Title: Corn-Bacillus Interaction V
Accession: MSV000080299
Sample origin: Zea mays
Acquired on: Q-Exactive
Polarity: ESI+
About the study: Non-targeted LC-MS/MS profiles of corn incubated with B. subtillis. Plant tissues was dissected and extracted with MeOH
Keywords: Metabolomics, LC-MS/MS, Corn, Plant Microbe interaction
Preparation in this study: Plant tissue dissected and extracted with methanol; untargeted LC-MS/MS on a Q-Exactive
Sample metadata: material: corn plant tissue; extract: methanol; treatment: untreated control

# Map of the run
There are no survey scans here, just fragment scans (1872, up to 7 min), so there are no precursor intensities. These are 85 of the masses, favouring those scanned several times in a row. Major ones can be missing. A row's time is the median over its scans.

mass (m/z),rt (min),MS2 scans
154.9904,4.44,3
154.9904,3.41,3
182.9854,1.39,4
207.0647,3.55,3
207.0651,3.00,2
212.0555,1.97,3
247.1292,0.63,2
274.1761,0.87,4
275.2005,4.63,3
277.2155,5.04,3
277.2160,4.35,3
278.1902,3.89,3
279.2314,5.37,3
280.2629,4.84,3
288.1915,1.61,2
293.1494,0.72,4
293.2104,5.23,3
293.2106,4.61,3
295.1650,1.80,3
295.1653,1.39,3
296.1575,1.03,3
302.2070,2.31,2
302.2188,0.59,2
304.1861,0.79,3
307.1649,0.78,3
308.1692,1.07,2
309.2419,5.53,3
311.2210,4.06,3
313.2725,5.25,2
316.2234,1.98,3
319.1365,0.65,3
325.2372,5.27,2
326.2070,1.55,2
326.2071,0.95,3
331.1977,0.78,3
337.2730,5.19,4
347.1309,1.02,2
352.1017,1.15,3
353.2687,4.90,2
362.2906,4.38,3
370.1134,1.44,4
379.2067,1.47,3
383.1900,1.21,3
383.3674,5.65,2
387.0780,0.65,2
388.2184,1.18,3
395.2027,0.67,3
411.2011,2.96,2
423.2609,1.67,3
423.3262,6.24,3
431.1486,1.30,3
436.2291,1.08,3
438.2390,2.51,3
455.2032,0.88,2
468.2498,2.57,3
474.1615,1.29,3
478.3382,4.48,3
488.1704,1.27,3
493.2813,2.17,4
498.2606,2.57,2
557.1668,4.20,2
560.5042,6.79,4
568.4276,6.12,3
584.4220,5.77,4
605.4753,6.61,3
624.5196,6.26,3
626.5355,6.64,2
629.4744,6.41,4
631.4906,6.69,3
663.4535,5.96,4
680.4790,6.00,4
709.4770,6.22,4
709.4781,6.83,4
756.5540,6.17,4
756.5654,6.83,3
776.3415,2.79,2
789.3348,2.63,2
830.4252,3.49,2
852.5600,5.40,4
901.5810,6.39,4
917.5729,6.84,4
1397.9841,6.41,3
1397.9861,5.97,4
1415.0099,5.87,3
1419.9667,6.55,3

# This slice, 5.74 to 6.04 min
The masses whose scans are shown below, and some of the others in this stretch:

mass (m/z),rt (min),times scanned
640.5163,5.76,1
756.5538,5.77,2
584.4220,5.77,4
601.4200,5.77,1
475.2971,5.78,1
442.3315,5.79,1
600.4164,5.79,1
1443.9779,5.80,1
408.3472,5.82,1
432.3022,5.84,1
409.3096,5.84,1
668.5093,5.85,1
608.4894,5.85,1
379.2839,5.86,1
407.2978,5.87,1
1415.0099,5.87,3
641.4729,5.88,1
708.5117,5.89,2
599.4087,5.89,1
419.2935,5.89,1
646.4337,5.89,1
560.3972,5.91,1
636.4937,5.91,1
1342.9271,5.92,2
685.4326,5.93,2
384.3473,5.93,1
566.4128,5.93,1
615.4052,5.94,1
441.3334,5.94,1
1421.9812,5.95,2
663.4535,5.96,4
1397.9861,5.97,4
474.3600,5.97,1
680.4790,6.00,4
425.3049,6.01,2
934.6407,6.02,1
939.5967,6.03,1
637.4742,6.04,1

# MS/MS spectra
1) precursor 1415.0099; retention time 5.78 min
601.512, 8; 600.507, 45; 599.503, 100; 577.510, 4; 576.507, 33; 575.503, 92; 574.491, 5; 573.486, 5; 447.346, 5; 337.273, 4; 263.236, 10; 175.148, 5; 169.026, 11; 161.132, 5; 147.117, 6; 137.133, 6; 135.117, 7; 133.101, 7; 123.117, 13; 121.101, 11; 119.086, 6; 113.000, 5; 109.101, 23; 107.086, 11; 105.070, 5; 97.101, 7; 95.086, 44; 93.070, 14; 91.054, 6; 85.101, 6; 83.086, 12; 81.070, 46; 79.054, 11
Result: Low-mass fragments fit 147.117 C11H15+, 137.133 C10H17+, 135.117 C10H15+, 133.101 C10H13+, 123.117 C9H15+, 121.101 C9H13+, 119.086 C9H11+, 109.101 C8H13+, 107.086 C8H11+, 97.101 C7H13+, 95.086 C7H11+, 93.070 C7H9+, 91.054 C7H7+, 85.101 C6H13+, 83.086 C6H11+, 81.070 C6H9+, 79.054 C6H7+.

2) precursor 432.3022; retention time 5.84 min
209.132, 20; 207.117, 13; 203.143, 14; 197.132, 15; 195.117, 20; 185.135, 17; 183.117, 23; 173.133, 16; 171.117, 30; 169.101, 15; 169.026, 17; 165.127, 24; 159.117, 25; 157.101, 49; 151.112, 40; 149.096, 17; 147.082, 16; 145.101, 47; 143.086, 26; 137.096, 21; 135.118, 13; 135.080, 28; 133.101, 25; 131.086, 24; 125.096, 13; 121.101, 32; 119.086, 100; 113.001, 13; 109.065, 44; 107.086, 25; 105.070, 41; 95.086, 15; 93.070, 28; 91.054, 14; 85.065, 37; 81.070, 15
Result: Low-mass fragments fit 173.133 C13H17+, 171.117 C13H15+, 169.101 C13H13+, 159.117 C12H15+, 157.101 C12H13+, 145.101 C11H13+, 143.086 C11H11+, 133.101 C10H13+, 131.086 C10H11+, 121.101 C9H13+, 119.086 C9H11+, 107.086 C8H11+, 105.070 C8H9+, 95.086 C7H11+, 93.070 C7H9+, 91.054 C7H7+, 81.070 C6H9+. Candidate ion formulas, none certain: C28H38N3O+, score 0.12.

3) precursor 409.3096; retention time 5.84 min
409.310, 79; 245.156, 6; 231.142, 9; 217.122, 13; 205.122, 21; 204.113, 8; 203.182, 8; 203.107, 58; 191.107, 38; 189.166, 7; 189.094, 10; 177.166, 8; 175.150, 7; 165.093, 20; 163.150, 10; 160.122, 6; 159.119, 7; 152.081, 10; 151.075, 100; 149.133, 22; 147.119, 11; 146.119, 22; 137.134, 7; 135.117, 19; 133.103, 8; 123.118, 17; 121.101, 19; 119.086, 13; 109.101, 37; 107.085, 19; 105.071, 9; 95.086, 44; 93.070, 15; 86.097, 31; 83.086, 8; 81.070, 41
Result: Low-mass fragments fit 149.133 C11H17+, 135.117 C10H15+, 121.101 C9H13+, 119.086 C9H11+, 109.101 C8H13+, 107.085 C8H11+, 105.071 C8H9+, 95.086 C7H11+, 93.070 C7H9+, 86.097 C5H12N+, 83.086 C6H11+, 81.070 C6H9+. Candidate ion formulas, none certain: C20H45N2O4S+, score 0.25.

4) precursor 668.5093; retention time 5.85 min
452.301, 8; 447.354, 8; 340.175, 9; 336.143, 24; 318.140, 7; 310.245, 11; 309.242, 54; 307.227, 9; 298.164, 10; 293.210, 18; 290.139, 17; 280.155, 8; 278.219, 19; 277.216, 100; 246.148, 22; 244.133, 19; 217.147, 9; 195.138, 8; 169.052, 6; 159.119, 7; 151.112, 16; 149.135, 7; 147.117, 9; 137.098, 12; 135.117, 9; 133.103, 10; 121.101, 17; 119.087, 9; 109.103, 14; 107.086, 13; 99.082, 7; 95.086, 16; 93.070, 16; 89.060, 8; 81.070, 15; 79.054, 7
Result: Low-mass fragments fit 147.117 C11H15+, 135.117 C10H15+, 121.101 C9H13+, 107.086 C8H11+, 99.082 C6H11O+, 95.086 C7H11+, 93.070 C7H9+, 89.060 C4H9O2+, 81.070 C6H9+, 79.054 C6H7+.

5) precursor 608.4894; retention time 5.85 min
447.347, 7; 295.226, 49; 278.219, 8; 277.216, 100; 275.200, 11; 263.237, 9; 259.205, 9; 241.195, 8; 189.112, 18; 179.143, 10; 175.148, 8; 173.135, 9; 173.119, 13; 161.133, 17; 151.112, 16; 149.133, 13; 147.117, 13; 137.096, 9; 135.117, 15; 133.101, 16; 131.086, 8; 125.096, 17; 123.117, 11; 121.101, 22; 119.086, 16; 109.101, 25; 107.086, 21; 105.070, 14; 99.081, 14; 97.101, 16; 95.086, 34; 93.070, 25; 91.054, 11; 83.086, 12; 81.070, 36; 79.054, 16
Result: Best ion formula, uncertain: C36H66NO6+.
Peak formulas, by exact mass: 79.054 C6H7+; 81.070 C6H9+; 83.086 C6H11+; 91.054 C7H7+; 93.070 C7H9+; 95.086 C7H11+; 97.101 C7H13+; 99.081 C6H11O+; 105.070 C8H9+; 107.086 C8H11+; 109.101 C8H13+; 119.086 C9H11+; 121.101 C9H13+; 123.117 C9H15+; 125.096 C8H13O+; 131.086 C10H11+; 133.101 C10H13+; 135.117 C10H15+; 137.096 C9H13O+; 147.117 C11H15+; 149.133 C11H17+; 151.112 C10H15O+; 161.133 C12H17+; 173.119 C12H15N+•; 175.148 C13H19+; 179.143 C12H19O+; 189.112 C9H17O4+; 241.195 C18H25+; 259.205 C18H27O+; 263.237 C18H31O+; 275.200 C18H27O2+; 277.216 C18H29O2+; 295.226 C18H31O3+; 447.347 C28H47O4+

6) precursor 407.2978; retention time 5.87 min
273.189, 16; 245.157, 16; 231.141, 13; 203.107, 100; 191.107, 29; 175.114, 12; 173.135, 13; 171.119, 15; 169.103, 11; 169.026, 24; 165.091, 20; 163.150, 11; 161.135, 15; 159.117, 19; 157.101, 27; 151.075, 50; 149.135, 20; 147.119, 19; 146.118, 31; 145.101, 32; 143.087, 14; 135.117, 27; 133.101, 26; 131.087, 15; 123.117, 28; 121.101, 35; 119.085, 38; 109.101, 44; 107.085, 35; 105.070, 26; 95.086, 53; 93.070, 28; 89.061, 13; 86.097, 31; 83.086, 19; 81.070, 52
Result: Low-mass fragments fit 159.117 C12H15+, 157.101 C12H13+, 145.101 C11H13+, 135.117 C10H15+, 133.101 C10H13+, 123.117 C9H15+, 121.101 C9H13+, 119.085 C9H11+, 109.101 C8H13+, 107.085 C8H11+, 105.070 C8H9+, 95.086 C7H11+, 93.070 C7H9+, 89.061 C4H9O2+, 86.097 C5H12N+, 83.086 C6H11+, 81.070 C6H9+.

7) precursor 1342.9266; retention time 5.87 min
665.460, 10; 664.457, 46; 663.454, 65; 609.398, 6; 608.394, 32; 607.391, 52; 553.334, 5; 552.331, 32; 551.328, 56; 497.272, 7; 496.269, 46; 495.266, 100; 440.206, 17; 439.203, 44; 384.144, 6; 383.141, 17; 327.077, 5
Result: Best ion formula, uncertain: C84H130NO8P2+. This ion alone may not settle the call. Much of the strong signal is not assigned to this ion.

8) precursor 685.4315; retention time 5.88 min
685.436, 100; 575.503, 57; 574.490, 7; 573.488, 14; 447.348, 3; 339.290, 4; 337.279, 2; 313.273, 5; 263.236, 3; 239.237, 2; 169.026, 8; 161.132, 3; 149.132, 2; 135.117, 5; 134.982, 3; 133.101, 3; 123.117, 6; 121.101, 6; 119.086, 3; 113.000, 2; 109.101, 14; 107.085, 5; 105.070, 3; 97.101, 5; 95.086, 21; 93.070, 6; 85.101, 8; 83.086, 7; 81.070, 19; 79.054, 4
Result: Best ion formula, uncertain: C42H63NaO4P+. This ion alone may not settle the call.

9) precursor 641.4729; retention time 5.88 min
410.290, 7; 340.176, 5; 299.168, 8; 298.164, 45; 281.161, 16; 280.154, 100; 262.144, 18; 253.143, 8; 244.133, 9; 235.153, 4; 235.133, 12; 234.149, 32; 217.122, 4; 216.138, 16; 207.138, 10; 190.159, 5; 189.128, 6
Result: Best ion formula, uncertain: C35H65N2O8+. Confidence 0.67.
Peak formulas, by exact mass: 189.128 C13H17O+; 190.159 C13H20N+; 207.138 C13H19O2+; 216.138 C14H18NO+; 217.122 C14H17O2+; 234.149 C14H20NO2+; 235.133 C14H19O3+; 244.133 C15H18NO2+; 253.143 C14H21O4+; 262.144 C15H20NO3+; 280.154 C15H22NO4+; 281.161 C12H25O7+; 298.164 C15H24NO5+; 340.176 C17H26NO6+; 410.290 C23H40NO5+

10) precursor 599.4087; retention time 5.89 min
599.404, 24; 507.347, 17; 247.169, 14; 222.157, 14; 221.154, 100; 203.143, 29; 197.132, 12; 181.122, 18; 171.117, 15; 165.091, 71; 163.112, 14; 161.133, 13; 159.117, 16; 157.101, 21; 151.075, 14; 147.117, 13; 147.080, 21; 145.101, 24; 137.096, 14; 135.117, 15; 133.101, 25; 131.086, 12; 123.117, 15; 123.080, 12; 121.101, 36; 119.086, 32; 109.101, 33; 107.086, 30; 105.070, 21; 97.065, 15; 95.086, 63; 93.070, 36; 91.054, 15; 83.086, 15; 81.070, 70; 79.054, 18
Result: Best ion formula, uncertain: C40H55O4+. Confidence 0.72.
Peak formulas, by exact mass: 79.054 C6H7+; 81.070 C6H9+; 83.086 C6H11+; 91.054 C7H7+; 93.070 C7H9+; 95.086 C7H11+; 97.065 C6H9O+; 105.070 C8H9+; 107.086 C8H11+; 109.101 C8H13+; 119.086 C9H11+; 121.101 C9H13+; 123.080 C8H11O+; 123.117 C9H15+; 131.086 C10H11+; 133.101 C10H13+; 135.117 C10H15+; 137.096 C9H13O+; 145.101 C11H13+; 147.080 C10H11O+; 147.117 C11H15+; 151.075 C9H11O2+; 157.101 C12H13+; 159.117 C12H15+; 161.133 C12H17+; 163.112 C11H15O+; 165.091 C10H13O2+; 171.117 C13H15+; 181.122 C11H17O2+; 197.132 C15H17+; 203.143 C14H19O+; 221.154 C14H21O2+; 247.169 C16H23O2+; 507.347 C33H47O4+ (loss of C7H8); 599.404 C40H55O4+ precursor

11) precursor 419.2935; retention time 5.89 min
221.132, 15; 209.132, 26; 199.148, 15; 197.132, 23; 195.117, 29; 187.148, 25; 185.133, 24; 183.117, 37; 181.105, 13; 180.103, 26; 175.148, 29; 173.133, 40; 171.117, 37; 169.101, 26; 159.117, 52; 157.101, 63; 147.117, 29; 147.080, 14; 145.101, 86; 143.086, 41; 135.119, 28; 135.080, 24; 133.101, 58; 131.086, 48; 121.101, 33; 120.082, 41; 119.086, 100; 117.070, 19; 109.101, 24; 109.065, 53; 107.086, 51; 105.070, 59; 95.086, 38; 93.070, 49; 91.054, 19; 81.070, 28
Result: Candidate ion formulas, none certain: C29H39O2+, score 0.54. Assuming C29H39O2+: assigned product ions: 221.132 C17H17+, 209.132 C16H17+, 199.148 C15H19+, 197.132 C15H17+, 195.117 C15H15+, 187.148 C14H19+, 185.133 C14H17+, 183.117 C14H15+, 175.148 C13H19+, 173.133 C13H17+, 171.117 C13H15+, 169.101 C13H13+, 159.117 C12H15+, 157.101 C12H13+, 147.117 C11H15+, 147.080 C10H11O+, 145.101 C11H13+, 143.086 C11H11+, 135.080 C9H11O+, 133.101 C10H13+, 131.086 C10H11+, 121.101 C9H13+, 119.086 C9H11+, 117.070 C9H9+, 109.101 C8H13+, 109.065 C7H9O+, 107.086 C8H11+, 105.070 C8H9+, 95.086 C7H11+, 93.070 C7H9+, 91.054 C7H7+, 81.070 C6H9+. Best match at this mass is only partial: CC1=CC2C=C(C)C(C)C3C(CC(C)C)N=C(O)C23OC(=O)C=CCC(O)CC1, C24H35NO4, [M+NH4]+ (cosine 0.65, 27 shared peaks).

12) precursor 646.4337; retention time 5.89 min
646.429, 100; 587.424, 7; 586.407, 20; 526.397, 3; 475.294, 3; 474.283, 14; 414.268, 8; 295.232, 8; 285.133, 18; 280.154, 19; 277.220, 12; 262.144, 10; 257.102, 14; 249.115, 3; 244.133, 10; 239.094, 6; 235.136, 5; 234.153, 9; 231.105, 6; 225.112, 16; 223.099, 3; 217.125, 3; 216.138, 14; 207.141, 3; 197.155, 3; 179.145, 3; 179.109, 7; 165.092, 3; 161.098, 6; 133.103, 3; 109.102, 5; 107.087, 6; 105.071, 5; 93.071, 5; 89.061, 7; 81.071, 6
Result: Best ion formula, uncertain: C35H61NNaO8+. A better scan would help confirm this. Confidence 0.72.
Peak formulas, by exact mass: 81.071 C6H9+; 93.071 C7H9+; 105.071 C8H9+; 109.102 C8H13+; 197.155 C12H21O2+; 216.138 C14H18NO+; 223.099 C15H13NO+•; 225.112 C12H17O4+; 231.105 C17H13N+•; 235.136 C17H17N+•; 239.094 C15H13NO2+•; 244.133 C15H18NO2+; 249.115 C17H15NO+•; 257.102 C12H17O6+; 262.144 C15H20NO3+; 295.232 C21H29N+•; 474.283 C25H41NNaO6+; 475.294 C25H42NNaO6+•; 526.397 C32H55NaO4+•; 586.407 C33H57NNaO6+ (loss of C2H4O2); 646.429 C35H61NNaO8+ precursor

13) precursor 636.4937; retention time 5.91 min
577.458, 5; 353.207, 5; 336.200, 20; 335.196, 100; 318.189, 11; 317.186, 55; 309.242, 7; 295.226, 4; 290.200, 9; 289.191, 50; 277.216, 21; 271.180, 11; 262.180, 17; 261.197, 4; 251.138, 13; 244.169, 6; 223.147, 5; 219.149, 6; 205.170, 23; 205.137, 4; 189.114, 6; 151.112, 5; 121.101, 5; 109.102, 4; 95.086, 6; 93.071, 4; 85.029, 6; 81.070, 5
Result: Low-mass fragments fit 121.101 C9H13+, 95.086 C7H11+, 85.029 C4H5O2+. Candidate ion formulas, none certain: C36H66N3O6+, score 0.11.

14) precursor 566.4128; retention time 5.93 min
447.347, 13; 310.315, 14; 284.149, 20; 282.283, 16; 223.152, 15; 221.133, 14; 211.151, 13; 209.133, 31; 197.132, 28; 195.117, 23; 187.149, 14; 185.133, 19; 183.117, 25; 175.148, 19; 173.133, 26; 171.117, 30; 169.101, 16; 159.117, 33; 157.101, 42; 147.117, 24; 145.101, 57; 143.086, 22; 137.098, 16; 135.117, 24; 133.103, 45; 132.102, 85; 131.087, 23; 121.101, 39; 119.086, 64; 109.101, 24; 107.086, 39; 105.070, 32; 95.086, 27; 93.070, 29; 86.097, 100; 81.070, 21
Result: Low-mass fragments fit 173.133 C13H17+, 171.117 C13H15+, 169.101 C13H13+, 159.117 C12H15+, 157.101 C12H13+, 147.117 C11H15+, 145.101 C11H13+, 143.086 C11H11+, 135.117 C10H15+, 121.101 C9H13+, 119.086 C9H11+, 109.101 C8H13+, 107.086 C8H11+, 105.070 C8H9+, 95.086 C7H11+, 93.070 C7H9+, 86.097 C5H12N+, 81.070 C6H9+. Candidate ion formulas, none certain: C31H56N3O6+, score 0.10.

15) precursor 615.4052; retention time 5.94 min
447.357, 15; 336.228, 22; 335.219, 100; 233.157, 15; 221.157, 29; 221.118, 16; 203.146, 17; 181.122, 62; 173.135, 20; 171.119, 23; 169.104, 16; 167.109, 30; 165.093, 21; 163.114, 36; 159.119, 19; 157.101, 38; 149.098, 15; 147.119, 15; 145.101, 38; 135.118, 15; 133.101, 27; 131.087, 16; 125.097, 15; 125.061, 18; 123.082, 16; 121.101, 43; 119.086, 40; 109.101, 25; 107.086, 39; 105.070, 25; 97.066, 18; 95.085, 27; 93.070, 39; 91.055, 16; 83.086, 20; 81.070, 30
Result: Best ion formula, uncertain: C40H55O5+. Confidence 0.68.
Peak formulas, by exact mass: 81.070 C6H9+; 83.086 C6H11+; 91.055 C7H7+; 93.070 C7H9+; 95.085 C7H11+; 97.066 C6H9O+; 105.070 C8H9+; 107.086 C8H11+; 109.101 C8H13+; 119.086 C9H11+; 121.101 C9H13+; 133.101 C10H13+; 145.101 C11H13+; 157.101 C12H13+; 181.122 C11H17O2+; 221.118 C13H17O3+; 336.228 C20H32O4+•

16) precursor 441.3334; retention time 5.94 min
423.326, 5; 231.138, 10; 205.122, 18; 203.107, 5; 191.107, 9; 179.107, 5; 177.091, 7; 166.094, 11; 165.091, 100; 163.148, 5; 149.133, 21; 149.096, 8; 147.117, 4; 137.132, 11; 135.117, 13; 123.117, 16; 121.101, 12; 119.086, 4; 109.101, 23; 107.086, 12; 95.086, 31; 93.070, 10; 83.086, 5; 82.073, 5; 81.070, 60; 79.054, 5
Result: Likely formula C29H44O3 ([M+H]+, ion C29H45O3+). Confidence 0.80. Likely class: Prenol lipids.
Peak formulas, by exact mass: 79.054 C6H7+; 81.070 C6H9+; 83.086 C6H11+; 93.070 C7H9+; 95.086 C7H11+; 107.086 C8H11+; 109.101 C8H13+; 119.086 C9H11+; 121.101 C9H13+; 123.117 C9H15+; 135.117 C10H15+; 137.132 C10H17+; 147.117 C11H15+; 149.096 C10H13O+; 149.133 C11H17+; 163.148 C12H19+; 165.091 C10H13O2+; 177.091 C11H13O2+; 179.107 C11H15O2+; 191.107 C12H15O2+; 203.107 C13H15O2+; 205.122 C13H17O2+; 231.138 C15H19O2+; 423.326 C29H43O2+ (loss of H2O)
Ranked candidates for C29H44O3 [M+H]+: Vatiquinone, CC(C)=CCCC(C)=CCCC(C)=CCCC(C)(O)CCC1=C(C)C(=O)C(C)=C(C)C1=O 0.41; 13'-hydroxy-alpha-tocotrienol, CC(=CCCC(C)=CCCC(C)=CCCC1(C)CCc2c(C)c(O)c(C)c(C)c2O1)CO 0.13; CC(C)=CCCC(C)=CCCC(C)=CCCC1(C)CCc2c(CO)c(O)c(C)c(C)c2O1 0.06; other 0.40

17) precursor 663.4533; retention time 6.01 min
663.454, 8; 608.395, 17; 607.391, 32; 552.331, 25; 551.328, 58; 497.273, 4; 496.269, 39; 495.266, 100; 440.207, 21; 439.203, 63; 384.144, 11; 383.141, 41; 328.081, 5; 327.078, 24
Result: Putatively Tris(2,4-di-tert-butylphenyl)phosphate (C42H63O4P, [M+H]+): CC(C)(C)c1ccc(OP(=O)(Oc2ccc(C(C)(C)C)cc2C(C)(C)C)Oc2ccc(C(C)(C)C)cc2C(C)(C)C)c(C(C)(C)C)c1. Class: Organic acids and derivatives > Organic phosphoric acids and derivatives.
Peak formulas, by exact mass: 327.078 C18H16O4P+; 383.141 C22H24O4P+; 439.203 C26H32O4P+; 495.266 C30H40O4P+; 551.328 C34H48O4P+; 607.391 C38H56O4P+ (loss of C4H8); 663.454 C42H64O4P+ precursor

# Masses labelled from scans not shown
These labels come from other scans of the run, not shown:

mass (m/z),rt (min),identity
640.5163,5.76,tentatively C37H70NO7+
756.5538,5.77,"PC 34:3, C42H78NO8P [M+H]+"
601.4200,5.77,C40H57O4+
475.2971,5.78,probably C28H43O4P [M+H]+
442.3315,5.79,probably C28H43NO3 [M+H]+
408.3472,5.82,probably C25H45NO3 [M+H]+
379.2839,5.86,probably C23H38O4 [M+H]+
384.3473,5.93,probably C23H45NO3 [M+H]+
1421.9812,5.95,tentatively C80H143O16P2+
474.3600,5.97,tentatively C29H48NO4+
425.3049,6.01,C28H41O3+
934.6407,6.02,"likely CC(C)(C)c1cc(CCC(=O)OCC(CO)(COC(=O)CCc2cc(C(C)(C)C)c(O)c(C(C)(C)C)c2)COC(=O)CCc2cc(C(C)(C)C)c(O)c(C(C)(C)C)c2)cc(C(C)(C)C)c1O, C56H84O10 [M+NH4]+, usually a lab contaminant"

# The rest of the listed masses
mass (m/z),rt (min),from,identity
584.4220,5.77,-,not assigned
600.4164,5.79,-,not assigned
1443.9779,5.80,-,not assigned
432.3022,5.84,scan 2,not assigned
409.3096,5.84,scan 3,not assigned
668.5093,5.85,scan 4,not assigned
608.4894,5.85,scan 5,tentatively C36H66NO6+
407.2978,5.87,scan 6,not assigned
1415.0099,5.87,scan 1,not assigned
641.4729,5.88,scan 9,tentatively C35H65N2O8+
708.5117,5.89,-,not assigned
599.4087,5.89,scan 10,tentatively C40H55O4+
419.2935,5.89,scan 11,not assigned
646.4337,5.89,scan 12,tentatively C35H61NNaO8+
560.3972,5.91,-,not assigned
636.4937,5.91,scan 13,not assigned
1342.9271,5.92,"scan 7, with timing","probably [2M+NH4]+ of the molecule that gives 663.4535 (putatively Tris(2,4-di-tert-butylphenyl)phosphate), usually a lab contaminant"
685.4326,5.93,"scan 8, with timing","probably [M+Na]+ of the molecule that gives 663.4535 (putatively Tris(2,4-di-tert-butylphenyl)phosphate), usually a lab contaminant"
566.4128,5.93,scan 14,not assigned
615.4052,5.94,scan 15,tentatively C40H55O5+
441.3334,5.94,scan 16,probably C29H44O3 [M+H]+
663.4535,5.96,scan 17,"putatively Tris(2,4-di-tert-butylphenyl)phosphate, C42H63O4P [M+H]+, usually a lab contaminant"
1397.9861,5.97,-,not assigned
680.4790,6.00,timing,"probably [M+NH4]+ of the molecule that gives 663.4535 (putatively Tris(2,4-di-tert-butylphenyl)phosphate), usually a lab contaminant"
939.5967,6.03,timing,"probably [M+Na]+ of the molecule that gives 934.6407 (C56H84O10), usually a lab contaminant"
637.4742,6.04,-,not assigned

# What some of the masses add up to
- At 5.96 min, 4 masses probably come from one molecule, putatively Tris(2,4-di-tert-butylphenyl)phosphate (C42H63O4P), usually a lab contaminant: 663.4535 [M+H]+, 685.4326 [M+Na]+, 680.4790 [M+NH4]+ and 1342.9271 [2M+NH4]+.
- At 6.02 min, 2 masses probably come from one molecule, likely CC(C)(C)c1cc(CCC(=O)OCC(CO)(COC(=O)CCc2cc(C(C)(C)C)c(O)c(C(C)(C)C)c2)COC(=O)CCc2cc(C(C)(C)C)c(O)c(C(C)(C)C)c2)cc(C(C)(C)C)c1O (C56H84O10), usually a lab contaminant: 934.6407 [M+NH4]+ and 939.5967 [M+Na]+.